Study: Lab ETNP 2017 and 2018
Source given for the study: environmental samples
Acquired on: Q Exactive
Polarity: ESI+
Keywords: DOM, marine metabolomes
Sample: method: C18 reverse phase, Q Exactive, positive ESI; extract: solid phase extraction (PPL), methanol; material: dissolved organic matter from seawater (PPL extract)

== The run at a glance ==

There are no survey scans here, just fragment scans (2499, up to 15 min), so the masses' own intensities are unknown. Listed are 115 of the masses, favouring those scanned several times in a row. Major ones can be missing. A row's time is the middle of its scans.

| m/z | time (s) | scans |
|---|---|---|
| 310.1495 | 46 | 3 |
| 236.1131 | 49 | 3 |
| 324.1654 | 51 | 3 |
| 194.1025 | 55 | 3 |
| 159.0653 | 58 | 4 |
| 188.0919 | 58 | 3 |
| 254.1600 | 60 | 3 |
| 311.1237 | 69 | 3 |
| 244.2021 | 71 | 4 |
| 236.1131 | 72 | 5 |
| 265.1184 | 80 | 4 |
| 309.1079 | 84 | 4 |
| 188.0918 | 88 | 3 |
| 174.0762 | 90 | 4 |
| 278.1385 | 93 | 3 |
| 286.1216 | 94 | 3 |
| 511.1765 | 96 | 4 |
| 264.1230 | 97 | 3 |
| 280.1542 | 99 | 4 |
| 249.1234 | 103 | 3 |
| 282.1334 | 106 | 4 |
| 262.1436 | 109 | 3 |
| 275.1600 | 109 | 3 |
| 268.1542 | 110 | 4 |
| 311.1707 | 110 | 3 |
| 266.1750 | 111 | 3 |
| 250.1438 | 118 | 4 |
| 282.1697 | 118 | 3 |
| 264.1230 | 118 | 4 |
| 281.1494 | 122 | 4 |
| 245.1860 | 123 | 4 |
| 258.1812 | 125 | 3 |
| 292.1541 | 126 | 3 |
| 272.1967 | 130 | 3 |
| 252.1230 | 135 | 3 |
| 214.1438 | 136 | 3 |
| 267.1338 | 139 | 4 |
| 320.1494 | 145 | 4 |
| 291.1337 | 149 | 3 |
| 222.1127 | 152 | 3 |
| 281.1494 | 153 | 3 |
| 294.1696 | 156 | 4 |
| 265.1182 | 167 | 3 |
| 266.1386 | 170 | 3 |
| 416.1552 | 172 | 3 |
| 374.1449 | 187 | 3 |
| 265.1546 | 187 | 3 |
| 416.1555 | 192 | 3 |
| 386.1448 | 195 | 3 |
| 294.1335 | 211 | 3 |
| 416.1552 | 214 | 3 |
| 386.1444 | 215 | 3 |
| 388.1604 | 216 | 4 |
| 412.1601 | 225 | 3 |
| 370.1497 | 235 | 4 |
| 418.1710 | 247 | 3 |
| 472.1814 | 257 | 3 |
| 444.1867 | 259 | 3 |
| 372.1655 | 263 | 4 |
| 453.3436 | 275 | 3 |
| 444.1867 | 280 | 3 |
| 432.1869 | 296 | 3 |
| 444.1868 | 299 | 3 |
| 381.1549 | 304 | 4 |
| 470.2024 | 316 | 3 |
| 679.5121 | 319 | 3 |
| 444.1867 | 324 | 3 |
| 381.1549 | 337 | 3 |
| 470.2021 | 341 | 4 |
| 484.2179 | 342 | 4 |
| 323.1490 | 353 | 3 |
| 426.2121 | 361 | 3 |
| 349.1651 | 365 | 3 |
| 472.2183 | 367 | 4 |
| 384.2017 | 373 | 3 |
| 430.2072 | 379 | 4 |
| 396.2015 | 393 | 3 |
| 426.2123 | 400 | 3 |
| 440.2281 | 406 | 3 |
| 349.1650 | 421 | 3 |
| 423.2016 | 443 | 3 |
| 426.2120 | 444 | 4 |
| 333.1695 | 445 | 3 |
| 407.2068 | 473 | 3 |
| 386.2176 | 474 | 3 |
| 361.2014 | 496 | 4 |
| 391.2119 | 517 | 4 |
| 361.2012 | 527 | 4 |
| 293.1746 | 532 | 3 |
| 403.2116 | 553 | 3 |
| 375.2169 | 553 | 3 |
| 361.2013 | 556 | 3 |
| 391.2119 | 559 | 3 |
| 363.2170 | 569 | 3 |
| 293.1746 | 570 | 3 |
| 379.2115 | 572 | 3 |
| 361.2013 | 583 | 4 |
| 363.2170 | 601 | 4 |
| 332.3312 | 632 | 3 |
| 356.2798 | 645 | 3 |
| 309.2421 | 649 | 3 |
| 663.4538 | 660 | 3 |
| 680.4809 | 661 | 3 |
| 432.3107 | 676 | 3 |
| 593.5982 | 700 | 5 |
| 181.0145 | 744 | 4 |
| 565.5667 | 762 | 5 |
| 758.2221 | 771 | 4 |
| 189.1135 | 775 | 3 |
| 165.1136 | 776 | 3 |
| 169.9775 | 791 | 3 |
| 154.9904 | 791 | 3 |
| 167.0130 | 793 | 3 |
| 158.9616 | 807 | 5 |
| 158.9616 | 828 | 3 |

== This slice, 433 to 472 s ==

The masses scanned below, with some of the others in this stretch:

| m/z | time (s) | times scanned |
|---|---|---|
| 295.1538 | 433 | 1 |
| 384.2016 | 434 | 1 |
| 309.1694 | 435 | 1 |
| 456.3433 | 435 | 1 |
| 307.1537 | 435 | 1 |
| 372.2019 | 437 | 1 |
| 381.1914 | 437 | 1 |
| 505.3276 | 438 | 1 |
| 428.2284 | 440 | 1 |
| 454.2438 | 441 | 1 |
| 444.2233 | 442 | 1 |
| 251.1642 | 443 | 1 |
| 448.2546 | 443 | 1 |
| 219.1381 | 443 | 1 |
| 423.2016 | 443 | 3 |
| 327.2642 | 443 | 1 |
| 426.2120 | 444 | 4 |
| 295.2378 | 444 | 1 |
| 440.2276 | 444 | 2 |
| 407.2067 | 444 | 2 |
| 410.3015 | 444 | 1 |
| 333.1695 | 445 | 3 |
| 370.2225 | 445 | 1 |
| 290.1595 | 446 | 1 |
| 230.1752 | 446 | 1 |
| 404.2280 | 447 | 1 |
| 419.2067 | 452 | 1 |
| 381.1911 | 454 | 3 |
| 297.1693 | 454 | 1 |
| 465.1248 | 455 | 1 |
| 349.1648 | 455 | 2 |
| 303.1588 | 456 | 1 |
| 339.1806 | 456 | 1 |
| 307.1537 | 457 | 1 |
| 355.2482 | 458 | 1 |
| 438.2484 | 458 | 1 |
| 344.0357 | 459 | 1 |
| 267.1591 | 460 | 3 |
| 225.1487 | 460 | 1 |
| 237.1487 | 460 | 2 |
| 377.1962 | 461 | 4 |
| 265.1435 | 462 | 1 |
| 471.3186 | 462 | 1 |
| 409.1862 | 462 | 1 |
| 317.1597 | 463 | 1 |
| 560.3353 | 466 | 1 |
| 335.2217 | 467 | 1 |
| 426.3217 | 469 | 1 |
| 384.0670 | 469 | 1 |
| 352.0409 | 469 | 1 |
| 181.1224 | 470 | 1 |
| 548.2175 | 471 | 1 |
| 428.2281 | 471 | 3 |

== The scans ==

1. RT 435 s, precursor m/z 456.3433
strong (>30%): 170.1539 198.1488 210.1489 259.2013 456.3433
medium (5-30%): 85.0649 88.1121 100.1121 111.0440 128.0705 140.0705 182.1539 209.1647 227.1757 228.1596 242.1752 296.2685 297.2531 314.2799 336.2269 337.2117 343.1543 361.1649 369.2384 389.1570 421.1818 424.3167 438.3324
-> Ion C24H46N3O5+, likely [M+H]+ of C24H45N3O5; structure open. (p = 0.97).
Peaks:
- m/z 85.0649 C5H9O+
- m/z 88.1121 C5H14N+
- m/z 100.1121 C6H14N+
- m/z 111.0440 C6H7O2+
- m/z 128.0705 C6H10NO2+
- m/z 140.0705 C7H10NO2+
- m/z 170.1539 C10H20NO+
- m/z 182.1539 C11H20NO+
- m/z 198.1488 C11H20NO2+
- m/z 209.1647 C12H21N2O+
- m/z 210.1489 C12H20NO2+
- m/z 227.1757 C12H23N2O2+
- m/z 228.1596 C12H22NO3+
- m/z 242.1752 C13H24NO3+
- m/z 259.2013 C13H27N2O3+ (C11H19NO2 lost)
- m/z 296.2685 C17H34N3O+ (C7H12O4 lost)
- m/z 297.2531 C17H33N2O2+ (C7H13NO3 lost)
- m/z 314.2799 C17H36N3O2+ (C7H10O3 lost)
- m/z 369.2384 C19H33N2O5+ (C5H13N lost)
- m/z 424.3167 C23H42N3O4+ (CH4O lost)
- m/z 438.3324 C24H44N3O4+ (H2O lost)
- m/z 456.3433 precursor

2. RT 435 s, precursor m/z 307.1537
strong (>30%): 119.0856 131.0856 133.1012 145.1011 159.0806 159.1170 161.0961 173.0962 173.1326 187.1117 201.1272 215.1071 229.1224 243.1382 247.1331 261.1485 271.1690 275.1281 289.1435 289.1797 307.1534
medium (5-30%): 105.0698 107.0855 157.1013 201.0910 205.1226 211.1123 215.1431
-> Composition C17H23O5+; not identified further. (p = 1.00).
Peaks:
- m/z 105.0698 C8H9+
- m/z 107.0855 C8H11+
- m/z 119.0856 C9H11+ (C8H12O5 lost)
- m/z 131.0856 C10H11+ (C7H12O5 lost)
- m/z 157.1013 C12H13+ (C5H10O5 lost)
- m/z 159.0806 C11H11O+ (C6H12O4 lost)
- m/z 159.1170 C12H15+ (C5H8O5 lost)
- m/z 161.0961 C11H13O+ (C6H10O4 lost)
- m/z 173.0962 C12H13O+ (C5H10O4 lost)
- m/z 173.1326 C13H17+ (C4H6O5 lost)
- m/z 187.1117 C13H15O+ (C4H8O4 lost)
- m/z 201.0910 C13H13O2+ (C4H10O3 lost)
- m/z 201.1272 C14H17O+ (C3H6O4 lost)
- m/z 205.1226 C13H17O2+ (C4H6O3 lost)
- m/z 211.1123 C15H15O+
- m/z 215.1071 C14H15O2+ (C3H8O3 lost)
- m/z 215.1431 C15H19O+ (C2H4O4 lost)
- m/z 229.1224 C15H17O2+ (C2H6O3 lost)
- m/z 243.1382 C16H19O2+ (CH2O2 + H2O lost)
- m/z 247.1331 C15H19O3+ (C2H4O2 lost)
- m/z 261.1485 C16H21O3+ (CH2O2 lost)
- m/z 275.1281 C16H19O4+ (CH4O lost)
- m/z 289.1435 C17H21O4+ (H2O lost)
- m/z 307.1534 precursor
Structure candidates for C17H22O5 [M+H]+, most likely first:
- Tenulin, CC1CC2OC(=O)C3(C)C2C(OC3(C)O)C2(C)C(=O)C=CC12: 11%
- none of these: 89%

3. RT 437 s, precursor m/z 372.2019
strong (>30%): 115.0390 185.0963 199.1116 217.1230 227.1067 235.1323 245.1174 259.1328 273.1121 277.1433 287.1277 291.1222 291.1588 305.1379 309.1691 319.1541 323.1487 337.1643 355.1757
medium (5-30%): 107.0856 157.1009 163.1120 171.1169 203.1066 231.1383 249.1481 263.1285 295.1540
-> Ion C18H30NO7+, likely [M+NH4]+ of C18H26O7; structure open. (p = 0.99).
Peaks:
- m/z 107.0856 C8H11+
- m/z 115.0390 C5H7O3+
- m/z 157.1009 C12H13+
- m/z 163.1120 C11H15O+
- m/z 171.1169 C13H15+
- m/z 185.0963 C13H13O+
- m/z 199.1116 C14H15O+
- m/z 203.1066 C13H15O2+
- m/z 227.1067 C15H15O2+
- m/z 231.1383 C15H19O2+
- m/z 235.1323 C14H19O3+ (C4H11NO4 lost)
- m/z 245.1174 C15H17O3+
- m/z 249.1481 C15H21O3+ (C3H9NO4 lost)
- m/z 259.1328 C16H19O3+
- m/z 263.1285 C15H19O4+
- m/z 273.1121 C16H17O4+
- m/z 277.1433 C16H21O4+
- m/z 287.1277 C17H19O4+
- m/z 291.1222 C16H19O5+
- m/z 291.1588 C17H23O4+
- m/z 295.1540 C16H23O5+ (C2H7NO2 lost)
- m/z 305.1379 C17H21O5+
- m/z 309.1691 C17H25O5+ (CH5NO2 lost)
- m/z 319.1541 C18H23O5+ (2 H2O + NH3 lost)
- m/z 323.1487 C17H23O6+
- m/z 337.1643 C18H25O6+ (H2O + NH3 lost)
- m/z 355.1757 C18H27O7+ (NH3 lost)

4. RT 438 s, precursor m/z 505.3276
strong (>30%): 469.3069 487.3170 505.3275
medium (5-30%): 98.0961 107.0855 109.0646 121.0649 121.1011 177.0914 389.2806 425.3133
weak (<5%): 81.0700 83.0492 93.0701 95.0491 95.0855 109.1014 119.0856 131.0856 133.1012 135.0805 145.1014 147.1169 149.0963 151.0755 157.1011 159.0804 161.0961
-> Composition C28H45N2O6+; not identified further. (p = 1.00).
Peaks:
- m/z 81.0700 C6H9+
- m/z 93.0701 C7H9+
- m/z 95.0491 C6H7O+
- m/z 98.0961 C6H12N+
- m/z 107.0855 C8H11+
- m/z 109.0646 C7H9O+
- m/z 119.0856 C9H11+
- m/z 121.0649 C8H9O+
- m/z 121.1011 C9H13+
- m/z 131.0856 C10H11+
- m/z 135.0805 C9H11O+
- m/z 149.0963 C10H13O+
- m/z 151.0755 C9H11O2+
- m/z 157.1011 C12H13+
- m/z 159.0804 C11H11O+
- m/z 161.0961 C11H13O+
- m/z 177.0914 C11H13O2+
- m/z 389.2806 C23H37N2O3+ (C5H8O3 lost)
- m/z 469.3069 C28H41N2O4+ (2 H2O lost)
- m/z 487.3170 C28H43N2O5+ (H2O lost)
- m/z 505.3275 precursor

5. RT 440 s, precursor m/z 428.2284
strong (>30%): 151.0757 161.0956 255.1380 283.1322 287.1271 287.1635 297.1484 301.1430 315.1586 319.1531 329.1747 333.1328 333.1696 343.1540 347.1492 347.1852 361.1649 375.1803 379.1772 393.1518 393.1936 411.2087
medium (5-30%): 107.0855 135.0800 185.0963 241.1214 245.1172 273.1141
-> Ion C21H34NO8+, likely [M+NH4]+ of C21H30O8; structure open. (p = 0.93).
Peaks:
- m/z 107.0855 C8H11+
- m/z 135.0800 C9H11O+
- m/z 151.0757 C9H11O2+
- m/z 161.0956 C11H13O+
- m/z 185.0963 C13H13O+
- m/z 283.1322 C18H19O3+
- m/z 287.1635 C18H23O3+
- m/z 297.1484 C19H21O3+
- m/z 301.1430 C18H21O4+
- m/z 315.1586 C19H23O4+
- m/z 319.1531 C18H23O5+
- m/z 329.1747 C20H25O4+
- m/z 333.1328 C18H21O6+
- m/z 333.1696 C19H25O5+
- m/z 343.1540 C20H23O5+
- m/z 347.1492 C19H23O6+
- m/z 347.1852 C20H27O5+
- m/z 361.1649 C20H25O6+
- m/z 375.1803 C21H27O6+ (2 H2O + NH3 lost)

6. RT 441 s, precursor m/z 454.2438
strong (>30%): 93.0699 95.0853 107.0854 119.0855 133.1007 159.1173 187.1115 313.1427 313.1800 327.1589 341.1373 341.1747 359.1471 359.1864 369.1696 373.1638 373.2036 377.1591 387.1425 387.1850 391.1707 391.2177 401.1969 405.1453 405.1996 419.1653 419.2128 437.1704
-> Ion C23H36NO8+, likely [M+NH4]+ of C23H32O8; structure open. (p = 0.96).
Peaks:
- m/z 93.0699 C7H9+
- m/z 95.0853 C7H11+
- m/z 107.0854 C8H11+
- m/z 119.0855 C9H11+
- m/z 159.1173 C12H15+
- m/z 187.1115 C13H15O+
- m/z 313.1800 C20H25O3+
- m/z 327.1589 C20H23O4+
- m/z 341.1373 C20H21O5+
- m/z 341.1747 C21H25O4+
- m/z 359.1864 C21H27O5+
- m/z 369.1696 C22H25O5+
- m/z 373.1638 C21H25O6+
- m/z 377.1591 C20H25O7+
- m/z 401.1969 C23H29O6+ (2 H2O + NH3 lost)

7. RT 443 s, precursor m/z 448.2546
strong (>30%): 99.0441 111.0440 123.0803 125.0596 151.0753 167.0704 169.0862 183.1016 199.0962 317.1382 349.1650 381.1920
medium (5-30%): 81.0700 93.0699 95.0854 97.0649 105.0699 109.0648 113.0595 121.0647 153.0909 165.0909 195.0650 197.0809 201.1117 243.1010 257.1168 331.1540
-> Ion C21H38NO9+, likely [M+NH4]+ of C21H34O9; structure open. (p = 0.98).
Peaks:
- m/z 81.0700 C6H9+
- m/z 93.0699 C7H9+
- m/z 95.0854 C7H11+
- m/z 97.0649 C6H9O+
- m/z 99.0441 C5H7O2+
- m/z 105.0699 C8H9+
- m/z 109.0648 C7H9O+
- m/z 111.0440 C6H7O2+
- m/z 113.0595 C6H9O2+
- m/z 121.0647 C8H9O+
- m/z 123.0803 C8H11O+
- m/z 125.0596 C7H9O2+
- m/z 151.0753 C9H11O2+
- m/z 153.0909 C9H13O2+
- m/z 165.0909 C10H13O2+
- m/z 167.0704 C9H11O3+
- m/z 169.0862 C9H13O3+
- m/z 183.1016 C10H15O3+
- m/z 195.0650 C10H11O4+
- m/z 197.0809 C10H13O4+
- m/z 199.0962 C10H15O4+
- m/z 201.1117 C10H17O4+
- m/z 243.1010 C15H15O3+
- m/z 317.1382 C18H21O5+
- m/z 331.1540 C19H23O5+
- m/z 349.1650 C19H25O6+
- m/z 381.1920 C20H29O7+

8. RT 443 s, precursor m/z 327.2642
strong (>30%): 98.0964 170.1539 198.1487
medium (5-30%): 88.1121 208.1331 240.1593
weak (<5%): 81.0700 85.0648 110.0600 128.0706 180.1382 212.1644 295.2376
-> Ion C18H35N2O3+, likely [M+H]+ of C18H34N2O3; structure open. (p = 0.89).
Peaks:
- m/z 81.0700 C6H9+
- m/z 88.1121 C5H14N+
- m/z 98.0964 C6H12N+
- m/z 110.0600 C6H8NO+
- m/z 170.1539 C10H20NO+ (C8H15NO2 lost)
- m/z 198.1487 C11H20NO2+ (C7H15NO lost)
- m/z 240.1593 C13H22NO3+ (C5H13N lost)

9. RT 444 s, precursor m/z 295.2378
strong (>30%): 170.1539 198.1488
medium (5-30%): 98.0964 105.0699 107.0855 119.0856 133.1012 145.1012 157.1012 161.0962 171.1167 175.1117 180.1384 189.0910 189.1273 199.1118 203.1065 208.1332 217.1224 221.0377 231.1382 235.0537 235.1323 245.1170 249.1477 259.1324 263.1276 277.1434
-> Low-mass fragments fit 170.1539 C10H20NO+, 119.0856 C9H11+, 107.0855 C8H11+, 105.0699 C8H9+, 98.0964 C6H12N+. Tentative formulas, best first: C17H31N2O2+, score 0.15. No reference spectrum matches.

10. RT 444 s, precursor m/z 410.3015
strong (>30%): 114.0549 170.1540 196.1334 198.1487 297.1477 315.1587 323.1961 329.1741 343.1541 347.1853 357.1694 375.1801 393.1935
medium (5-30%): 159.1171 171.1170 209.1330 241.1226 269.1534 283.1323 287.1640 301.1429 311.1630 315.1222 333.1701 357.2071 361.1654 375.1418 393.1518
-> Low-mass fragments fit 171.1170 C13H15+, 170.1540 C10H20NO+, 159.1171 C12H15+, 114.0549 C5H8NO2+. No formula scored well. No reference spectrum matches.

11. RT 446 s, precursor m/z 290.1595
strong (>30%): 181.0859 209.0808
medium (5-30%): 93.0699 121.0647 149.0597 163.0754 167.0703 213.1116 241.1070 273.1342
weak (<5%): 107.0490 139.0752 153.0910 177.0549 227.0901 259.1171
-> Ion C13H24NO6+, likely [M+NH4]+ of C13H20O6; structure open. (p = 0.99).
Peaks:
- m/z 93.0699 C7H9+ (C6H15NO6 lost)
- m/z 121.0647 C8H9O+
- m/z 149.0597 C9H9O2+
- m/z 163.0754 C10H11O2+
- m/z 181.0859 C10H13O3+
- m/z 209.0808 C11H13O4+
- m/z 213.1116 C11H17O4+ (C2H7NO2 lost)
- m/z 241.1070 C12H17O5+
- m/z 273.1342 C13H21O6+ (NH3 lost)
Structure candidates for C13H20O6 [M+NH4]+, most likely first:
- trimethyl hept-4-ene-1,1,7-tricarboxylate, COC(=O)CCC=CCCC(C(=O)OC)C(=O)OC: 11%
- C=C(C(=O)OC)C(CCCCC(=O)OC)C(=O)OC (in silico): 3%
- none of these: 86%

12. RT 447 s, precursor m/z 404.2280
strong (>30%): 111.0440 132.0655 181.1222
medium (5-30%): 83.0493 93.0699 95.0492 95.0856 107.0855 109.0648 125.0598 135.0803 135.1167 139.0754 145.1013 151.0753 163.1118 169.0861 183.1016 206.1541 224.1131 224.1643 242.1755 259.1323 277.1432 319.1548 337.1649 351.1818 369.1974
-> Best ion formula, uncertain: C19H34NO8+. Another ion of the same compound would help confirm this. (p = 0.63).
Peaks:
- m/z 83.0493 C5H7O+
- m/z 93.0699 C7H9+
- m/z 95.0492 C6H7O+
- m/z 95.0856 C7H11+
- m/z 107.0855 C8H11+
- m/z 109.0648 C7H9O+
- m/z 111.0440 C6H7O2+
- m/z 125.0598 C7H9O2+
- m/z 132.0655 C5H10NO3+
- m/z 135.0803 C9H11O+
- m/z 135.1167 C10H15+
- m/z 139.0754 C8H11O2+
- m/z 151.0753 C9H11O2+
- m/z 163.1118 C11H15O+
- m/z 169.0861 C9H13O3+
- m/z 181.1222 C11H17O2+
- m/z 183.1016 C10H15O3+
- m/z 206.1541 C13H20NO+ (C6H14O7 lost)
- m/z 224.1131 C8H18NO6+ (C11H16O2 lost)
- m/z 224.1643 C13H22NO2+ (C6H12O6 lost)
- m/z 242.1755 C13H24NO3+ (C6H10O5 lost)
- m/z 259.1323 C16H19O3+
- m/z 277.1432 C16H21O4+
- m/z 319.1548 C18H23O5+
- m/z 337.1649 C18H25O6+

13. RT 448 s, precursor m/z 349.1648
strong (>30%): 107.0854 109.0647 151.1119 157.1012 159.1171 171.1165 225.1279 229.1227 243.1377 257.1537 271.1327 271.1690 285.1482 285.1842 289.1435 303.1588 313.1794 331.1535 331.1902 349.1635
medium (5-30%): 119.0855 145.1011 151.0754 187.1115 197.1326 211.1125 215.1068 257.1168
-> Composition C19H25O6+; not identified further. (p = 0.99).
Peaks:
- m/z 107.0854 C8H11+
- m/z 109.0647 C7H9O+
- m/z 119.0855 C9H11+
- m/z 151.0754 C9H11O2+ (C10H14O4 lost)
- m/z 151.1119 C10H15O+ (C9H10O5 lost)
- m/z 157.1012 C12H13+ (C7H12O6 lost)
- m/z 159.1171 C12H15+ (C7H10O6 lost)
- m/z 171.1165 C13H15+ (C6H10O6 lost)
- m/z 187.1115 C13H15O+ (C6H10O5 lost)
- m/z 197.1326 C15H17+ (C4H8O6 lost)
- m/z 211.1125 C15H15O+ (C4H10O5 lost)
- m/z 215.1068 C14H15O2+ (C5H10O4 lost)
- m/z 225.1279 C16H17O+ (C3H8O5 lost)
- m/z 229.1227 C15H17O2+ (C4H8O4 lost)
- m/z 243.1377 C16H19O2+ (C3H6O4 lost)
- m/z 257.1168 C16H17O3+ (C3H8O3 lost)
- m/z 257.1537 C17H21O2+ (C2H4O4 lost)
- m/z 271.1327 C17H19O3+ (C2H6O3 lost)
- m/z 271.1690 C18H23O2+ (CH2O4 lost)
- m/z 285.1482 C18H21O3+ (CH2O2 + H2O lost)
- m/z 289.1435 C17H21O4+ (C2H4O2 lost)
- m/z 303.1588 C18H23O4+ (CH2O2 lost)
- m/z 331.1535 C19H23O5+ (H2O lost)
- m/z 349.1635 precursor

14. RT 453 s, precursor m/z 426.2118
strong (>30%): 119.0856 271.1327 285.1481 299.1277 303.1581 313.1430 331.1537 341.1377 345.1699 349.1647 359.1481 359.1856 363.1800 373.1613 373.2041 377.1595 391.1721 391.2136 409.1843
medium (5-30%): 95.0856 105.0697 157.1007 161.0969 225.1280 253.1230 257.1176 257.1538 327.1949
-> Ion C21H32NO8+, likely [M+NH4]+ of C21H28O8; structure open. (p = 0.96).
Peaks:
- m/z 95.0856 C7H11+
- m/z 105.0697 C8H9+
- m/z 119.0856 C9H11+
- m/z 157.1007 C12H13+
- m/z 161.0969 C11H13O+
- m/z 225.1280 C16H17O+
- m/z 257.1538 C17H21O2+ (C4H11NO6 lost)
- m/z 285.1481 C18H21O3+
- m/z 299.1277 C18H19O4+
- m/z 303.1581 C18H23O4+ (C3H9NO4 lost)
- m/z 313.1430 C19H21O4+
- m/z 331.1537 C19H23O5+
- m/z 341.1377 C20H21O5+
- m/z 345.1699 C20H25O5+
- m/z 349.1647 C19H25O6+ (C2H7NO2 lost)
- m/z 359.1481 C20H23O6+
- m/z 363.1800 C20H27O6+ (CH5NO2 lost)
- m/z 377.1595 C20H25O7+
- m/z 409.1843 C21H29O8+ (NH3 lost)

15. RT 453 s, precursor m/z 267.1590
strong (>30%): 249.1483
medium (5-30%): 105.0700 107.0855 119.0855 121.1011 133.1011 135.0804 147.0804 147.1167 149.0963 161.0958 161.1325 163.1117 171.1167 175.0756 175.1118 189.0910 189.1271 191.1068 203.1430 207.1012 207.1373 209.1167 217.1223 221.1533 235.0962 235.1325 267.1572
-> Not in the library, but it fragments like parthenolide (C=C1C(=O)OC2C1CCC(C)=CCCC1(C)OC21) offset by +18.0106 = +H2O. Ion formula C15H23O4+. The formula is firmer than the structure.
Peaks:
- m/z 105.0700 C8H9+ (C7H14O4 lost)
- m/z 107.0855 C8H11+ (C7H12O4 lost)
- m/z 119.0855 C9H11+ (C6H12O4 lost)
- m/z 121.1011 C9H13+ (C6H10O4 lost)
- m/z 135.0804 C9H11O+ (C6H12O3 lost)
- m/z 147.0804 C10H11O+ (C5H12O3 lost)
- m/z 147.1167 C11H15+ (C4H8O4 lost)
- m/z 149.0963 C10H13O+ (C5H10O3 lost)
- m/z 161.0958 C11H13O+ (C4H10O3 lost)
- m/z 161.1325 C12H17+ (C3H6O4 lost)
- m/z 163.1117 C11H15O+ (C4H8O3 lost)
- m/z 171.1167 C13H15+
- m/z 175.1118 C12H15O+ (C3H8O3 lost)
- m/z 189.0910 C12H13O2+
- m/z 189.1271 C13H17O+ (C2H6O3 lost)
- m/z 191.1068 C12H15O2+ (C3H8O2 lost)
- m/z 203.1430 C14H19O+ (CH2O2 + H2O lost)
- m/z 207.1012 C12H15O3+ (C3H8O lost)
- m/z 207.1373 C13H19O2+ (C2H4O2 lost)
- m/z 209.1167 C12H17O3+ (C3H6O lost)
- m/z 221.1533 C14H21O2+ (CH2O2 lost)
- m/z 249.1483 C15H21O3+ (H2O lost)
- m/z 267.1572 precursor

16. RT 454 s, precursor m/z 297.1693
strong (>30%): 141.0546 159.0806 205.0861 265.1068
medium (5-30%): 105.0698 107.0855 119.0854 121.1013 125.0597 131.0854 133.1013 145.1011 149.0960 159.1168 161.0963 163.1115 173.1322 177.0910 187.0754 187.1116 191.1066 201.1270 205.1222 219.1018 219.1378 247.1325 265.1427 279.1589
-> Composition C16H25O5+; not identified further. (p = 0.91).
Peaks:
- m/z 105.0698 C8H9+ (C8H16O5 lost)
- m/z 107.0855 C8H11+ (C8H14O5 lost)
- m/z 119.0854 C9H11+ (C7H14O5 lost)
- m/z 121.1013 C9H13+ (C7H12O5 lost)
- m/z 125.0597 C7H9O2+ (C9H16O3 lost)
- m/z 131.0854 C10H11+ (C6H14O5 lost)
- m/z 141.0546 C7H9O3+ (C9H16O2 lost)
- m/z 149.0960 C10H13O+ (C6H12O4 lost)
- m/z 159.0806 C11H11O+
- m/z 159.1168 C12H15+ (C4H10O5 lost)
- m/z 161.0963 C11H13O+ (C5H12O4 lost)
- m/z 163.1115 C11H15O+ (C5H10O4 lost)
- m/z 173.1322 C13H17+ (C3H8O5 lost)
- m/z 177.0910 C11H13O2+ (C5H12O3 lost)
- m/z 187.1116 C13H15O+
- m/z 191.1066 C12H15O2+ (C4H10O3 lost)
- m/z 201.1270 C14H17O+
- m/z 205.1222 C13H17O2+ (C3H8O3 lost)
- m/z 219.1018 C13H15O3+
- m/z 219.1378 C14H19O2+ (C2H6O3 lost)
- m/z 247.1325 C15H19O3+
- m/z 265.1427 C15H21O4+ (CH4O lost)
- m/z 279.1589 C16H23O4+ (H2O lost)

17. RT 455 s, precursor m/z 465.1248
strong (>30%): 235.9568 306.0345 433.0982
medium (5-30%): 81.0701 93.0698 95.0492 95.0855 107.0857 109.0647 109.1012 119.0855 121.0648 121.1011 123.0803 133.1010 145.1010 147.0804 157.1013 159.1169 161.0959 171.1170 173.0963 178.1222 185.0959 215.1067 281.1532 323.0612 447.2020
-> Mass differences fit CH4O to 433.0982. Low-mass fragments fit 171.1170 C13H15+, 159.1169 C12H15+, 157.1013 C12H13+, 123.0803 C8H11O+, 121.1011 C9H13+, 121.0648 C8H9O+, 119.0855 C9H11+, 109.1012 C8H13+, 109.0647 C7H9O+, 107.0857 C8H11+, 95.0855 C7H11+, 95.0492 C6H7O+, 93.0698 C7H9+, 81.0701 C6H9+. Tentative formulas, best first: C22H26ClN2O5S+, score 0.08. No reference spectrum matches.

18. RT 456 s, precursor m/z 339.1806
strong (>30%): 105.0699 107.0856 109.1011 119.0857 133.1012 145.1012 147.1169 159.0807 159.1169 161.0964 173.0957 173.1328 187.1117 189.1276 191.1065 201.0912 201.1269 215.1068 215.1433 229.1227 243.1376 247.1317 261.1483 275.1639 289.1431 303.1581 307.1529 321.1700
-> Composition C18H27O6+; not identified further. (p = 1.00).
Peaks:
- m/z 105.0699 C8H9+
- m/z 107.0856 C8H11+
- m/z 109.1011 C8H13+
- m/z 119.0857 C9H11+
- m/z 147.1169 C11H15+ (C7H12O6 lost)
- m/z 159.0807 C11H11O+ (C7H16O5 lost)
- m/z 159.1169 C12H15+ (C6H12O6 lost)
- m/z 161.0964 C11H13O+ (C7H14O5 lost)
- m/z 173.0957 C12H13O+ (C6H14O5 lost)
- m/z 173.1328 C13H17+ (C5H10O6 lost)
- m/z 187.1117 C13H15O+ (C5H12O5 lost)
- m/z 189.1276 C13H17O+ (C5H10O5 lost)
- m/z 191.1065 C12H15O2+ (C6H12O4 lost)
- m/z 201.1269 C14H17O+ (C4H10O5 lost)
- m/z 215.1433 C15H19O+ (C3H8O5 lost)
- m/z 229.1227 C15H17O2+
- m/z 243.1376 C16H19O2+
- m/z 261.1483 C16H21O3+ (C2H6O3 lost)
- m/z 275.1639 C17H23O3+ (CH2O2 + H2O lost)
- m/z 289.1431 C17H21O4+
- m/z 303.1581 C18H23O4+ (2 H2O lost)
- m/z 307.1529 C17H23O5+ (CH4O lost)
- m/z 321.1700 C18H25O5+ (H2O lost)

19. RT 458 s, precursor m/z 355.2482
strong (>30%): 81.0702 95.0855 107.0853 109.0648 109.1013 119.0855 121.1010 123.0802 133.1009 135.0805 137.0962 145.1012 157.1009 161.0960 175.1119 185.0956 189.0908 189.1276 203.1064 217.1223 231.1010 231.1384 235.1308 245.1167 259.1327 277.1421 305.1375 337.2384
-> Best ion formula, uncertain: C20H35O5+. (p = 0.84).
Peaks:
- m/z 81.0702 C6H9+
- m/z 95.0855 C7H11+
- m/z 107.0853 C8H11+
- m/z 109.0648 C7H9O+
- m/z 109.1013 C8H13+
- m/z 119.0855 C9H11+
- m/z 121.1010 C9H13+
- m/z 123.0802 C8H11O+
- m/z 135.0805 C9H11O+
- m/z 137.0962 C9H13O+
- m/z 157.1009 C12H13+
- m/z 161.0960 C11H13O+
- m/z 175.1119 C12H15O+
- m/z 185.0956 C13H13O+
- m/z 189.0908 C12H13O2+
- m/z 189.1276 C13H17O+
- m/z 337.2384 C20H33O4+ (H2O lost)

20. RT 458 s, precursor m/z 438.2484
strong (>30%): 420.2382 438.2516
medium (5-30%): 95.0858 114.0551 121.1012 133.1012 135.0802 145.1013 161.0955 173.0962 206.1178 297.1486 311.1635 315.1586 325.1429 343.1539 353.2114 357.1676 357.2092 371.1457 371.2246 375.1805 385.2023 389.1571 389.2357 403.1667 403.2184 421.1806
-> Mass differences fit H2O to 420.2382. Low-mass fragments fit 135.0802 C9H11O+, 121.1012 C9H13+, 114.0551 C5H8NO2+, 95.0858 C7H11+. No formula scored well. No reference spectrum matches.

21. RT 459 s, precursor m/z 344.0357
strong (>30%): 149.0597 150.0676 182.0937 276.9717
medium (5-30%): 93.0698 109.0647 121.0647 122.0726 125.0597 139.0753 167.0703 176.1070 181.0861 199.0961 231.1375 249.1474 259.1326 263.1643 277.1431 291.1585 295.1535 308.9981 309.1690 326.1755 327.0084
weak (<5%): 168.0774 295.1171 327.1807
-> Mass differences fit NH3 to 327.0084. Low-mass fragments fit 125.0597 C7H9O2+, 121.0647 C8H9O+, 109.0647 C7H9O+, 93.0698 C7H9+. Tentative formulas, best first: C14H15ClNO5S+, score 0.34. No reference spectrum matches.

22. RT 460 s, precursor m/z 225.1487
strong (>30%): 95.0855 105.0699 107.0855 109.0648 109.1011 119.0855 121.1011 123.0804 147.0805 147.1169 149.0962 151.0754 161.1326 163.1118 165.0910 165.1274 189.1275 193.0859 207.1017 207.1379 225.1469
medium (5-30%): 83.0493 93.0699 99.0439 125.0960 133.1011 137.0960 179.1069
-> Level 3: related to the [M+H-H2O]+ ion of 3-[4-methyl-1-(2-methylpropanoyl)-3-oxocyclohexyl]butanoic acid, CC(C)C(=O)C1(C(C)CC(=O)O)CCC(C)C(=O)C1, with -C2H2 (-26.0157 Da). Ion formula C13H21O3+. The link is tentative.
Peaks:
- m/z 83.0493 C5H7O+ (C8H14O2 lost)
- m/z 93.0699 C7H9+ (C6H12O3 lost)
- m/z 95.0855 C7H11+ (C6H10O3 lost)
- m/z 99.0439 C5H7O2+ (C8H14O lost)
- m/z 105.0699 C8H9+ (C5H12O3 lost)
- m/z 107.0855 C8H11+ (C5H10O3 lost)
- m/z 109.0648 C7H9O+ (C6H12O2 lost)
- m/z 109.1011 C8H13+ (C5H8O3 lost)
- m/z 119.0855 C9H11+ (C4H10O3 lost)
- m/z 121.1011 C9H13+ (C4H8O3 lost)
- m/z 123.0804 C8H11O+ (C5H10O2 lost)
- m/z 125.0960 C8H13O+ (C5H8O2 lost)
- m/z 137.0960 C9H13O+ (C4H8O2 lost)
- m/z 147.0805 C10H11O+
- m/z 147.1169 C11H15+ (C2H6O3 lost)
- m/z 149.0962 C10H13O+ (C3H8O2 lost)
- m/z 151.0754 C9H11O2+ (C4H10O lost)
- m/z 161.1326 C12H17+ (CH2O2 + H2O lost)
- m/z 163.1118 C11H15O+ (C2H6O2 lost)
- m/z 165.0910 C10H13O2+ (C3H8O lost)
- m/z 165.1274 C11H17O+ (C2H4O2 lost)
- m/z 179.1069 C11H15O2+ (C2H6O lost)
- m/z 189.1275 C13H17O+ (2 H2O lost)
- m/z 207.1379 C13H19O2+ (H2O lost)
- m/z 225.1469 precursor

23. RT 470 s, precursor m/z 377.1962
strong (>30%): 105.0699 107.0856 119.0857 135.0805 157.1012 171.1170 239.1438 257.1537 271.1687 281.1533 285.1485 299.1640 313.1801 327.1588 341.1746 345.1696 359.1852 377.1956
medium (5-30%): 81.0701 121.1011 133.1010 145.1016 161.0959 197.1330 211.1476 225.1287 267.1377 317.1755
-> Composition C21H29O6+; not identified further. (p = 1.00).
Peaks:
- m/z 81.0701 C6H9+
- m/z 105.0699 C8H9+
- m/z 107.0856 C8H11+
- m/z 119.0857 C9H11+
- m/z 121.1011 C9H13+
- m/z 135.0805 C9H11O+
- m/z 157.1012 C12H13+
- m/z 161.0959 C11H13O+
- m/z 171.1170 C13H15+
- m/z 197.1330 C15H17+ (C6H12O6 lost)
- m/z 211.1476 C16H19+ (C5H10O6 lost)
- m/z 239.1438 C17H19O+ (C4H10O5 lost)
- m/z 257.1537 C17H21O2+ (C4H8O4 lost)
- m/z 267.1377 C18H19O2+
- m/z 271.1687 C18H23O2+ (C3H6O4 lost)
- m/z 281.1533 C19H21O2+
- m/z 285.1485 C18H21O3+ (C3H8O3 lost)
- m/z 299.1640 C19H23O3+ (C2H6O3 lost)
- m/z 313.1801 C20H25O3+ (CH2O2 + H2O lost)
- m/z 317.1755 C19H25O4+ (C2H4O2 lost)
- m/z 327.1588 C20H23O4+
- m/z 341.1746 C21H25O4+ (2 H2O lost)
- m/z 345.1696 C20H25O5+ (CH4O lost)
- m/z 359.1852 C21H27O5+ (H2O lost)
- m/z 377.1956 precursor

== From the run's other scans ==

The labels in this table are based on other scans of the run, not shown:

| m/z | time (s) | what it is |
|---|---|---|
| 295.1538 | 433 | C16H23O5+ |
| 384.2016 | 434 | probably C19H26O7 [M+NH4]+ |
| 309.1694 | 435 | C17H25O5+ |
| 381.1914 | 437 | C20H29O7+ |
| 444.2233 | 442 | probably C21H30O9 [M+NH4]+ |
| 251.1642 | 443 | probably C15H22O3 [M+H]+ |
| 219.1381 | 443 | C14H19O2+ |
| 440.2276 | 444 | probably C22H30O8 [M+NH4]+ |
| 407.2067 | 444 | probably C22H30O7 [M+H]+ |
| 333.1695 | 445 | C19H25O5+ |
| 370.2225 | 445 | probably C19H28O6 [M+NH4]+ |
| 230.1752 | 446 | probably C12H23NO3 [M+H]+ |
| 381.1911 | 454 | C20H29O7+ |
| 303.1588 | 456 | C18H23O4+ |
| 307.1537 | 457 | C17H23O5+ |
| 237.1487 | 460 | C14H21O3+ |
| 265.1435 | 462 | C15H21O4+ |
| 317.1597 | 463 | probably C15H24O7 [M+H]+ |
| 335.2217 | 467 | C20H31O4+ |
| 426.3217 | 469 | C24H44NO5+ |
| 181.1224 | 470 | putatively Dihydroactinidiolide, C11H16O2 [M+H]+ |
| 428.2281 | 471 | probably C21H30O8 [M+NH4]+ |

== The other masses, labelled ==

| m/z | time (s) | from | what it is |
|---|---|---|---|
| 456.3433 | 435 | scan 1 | probably C24H45N3O5 [M+H]+ |
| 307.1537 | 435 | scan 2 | C17H23O5+ |
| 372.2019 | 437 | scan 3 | probably C18H26O7 [M+NH4]+ |
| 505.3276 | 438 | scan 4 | C28H45N2O6+ |
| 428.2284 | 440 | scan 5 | probably C21H30O8 [M+NH4]+ |
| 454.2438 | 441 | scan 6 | probably C23H32O8 [M+NH4]+ |
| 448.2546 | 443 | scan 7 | probably C21H34O9 [M+NH4]+ |
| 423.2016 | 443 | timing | probably [M+H]+ of the molecule that gives 440.2276 (C22H30O8) |
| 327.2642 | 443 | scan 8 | probably C18H34N2O3 [M+H]+ |
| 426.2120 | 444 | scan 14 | probably C21H28O8 [M+NH4]+ |
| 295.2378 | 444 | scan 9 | no label |
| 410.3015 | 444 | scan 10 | no label |
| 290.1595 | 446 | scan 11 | probably C13H20O6 [M+NH4]+ |
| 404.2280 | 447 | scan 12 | tentatively C19H34NO8+ |
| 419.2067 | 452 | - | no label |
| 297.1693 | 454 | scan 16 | C16H25O5+ |
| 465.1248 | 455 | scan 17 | no label |
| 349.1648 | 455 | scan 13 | C19H25O6+ |
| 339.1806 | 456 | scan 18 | C18H27O6+ |
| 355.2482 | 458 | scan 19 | tentatively C20H35O5+ |
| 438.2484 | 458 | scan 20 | no label |
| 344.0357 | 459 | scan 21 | no label |
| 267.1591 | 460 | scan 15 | C15H23O4+ |
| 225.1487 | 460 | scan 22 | C13H21O3+ |
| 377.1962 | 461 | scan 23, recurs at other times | C21H29O6+ (perhaps background, or a peak's tail) |
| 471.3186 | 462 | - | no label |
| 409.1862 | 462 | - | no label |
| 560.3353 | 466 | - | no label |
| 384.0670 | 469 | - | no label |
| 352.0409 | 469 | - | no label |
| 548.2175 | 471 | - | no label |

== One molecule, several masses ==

- At 444 s, 2 masses probably come from one molecule, C22H30O8: 440.2276 [M+NH4]+ and 423.2016 [M+H]+.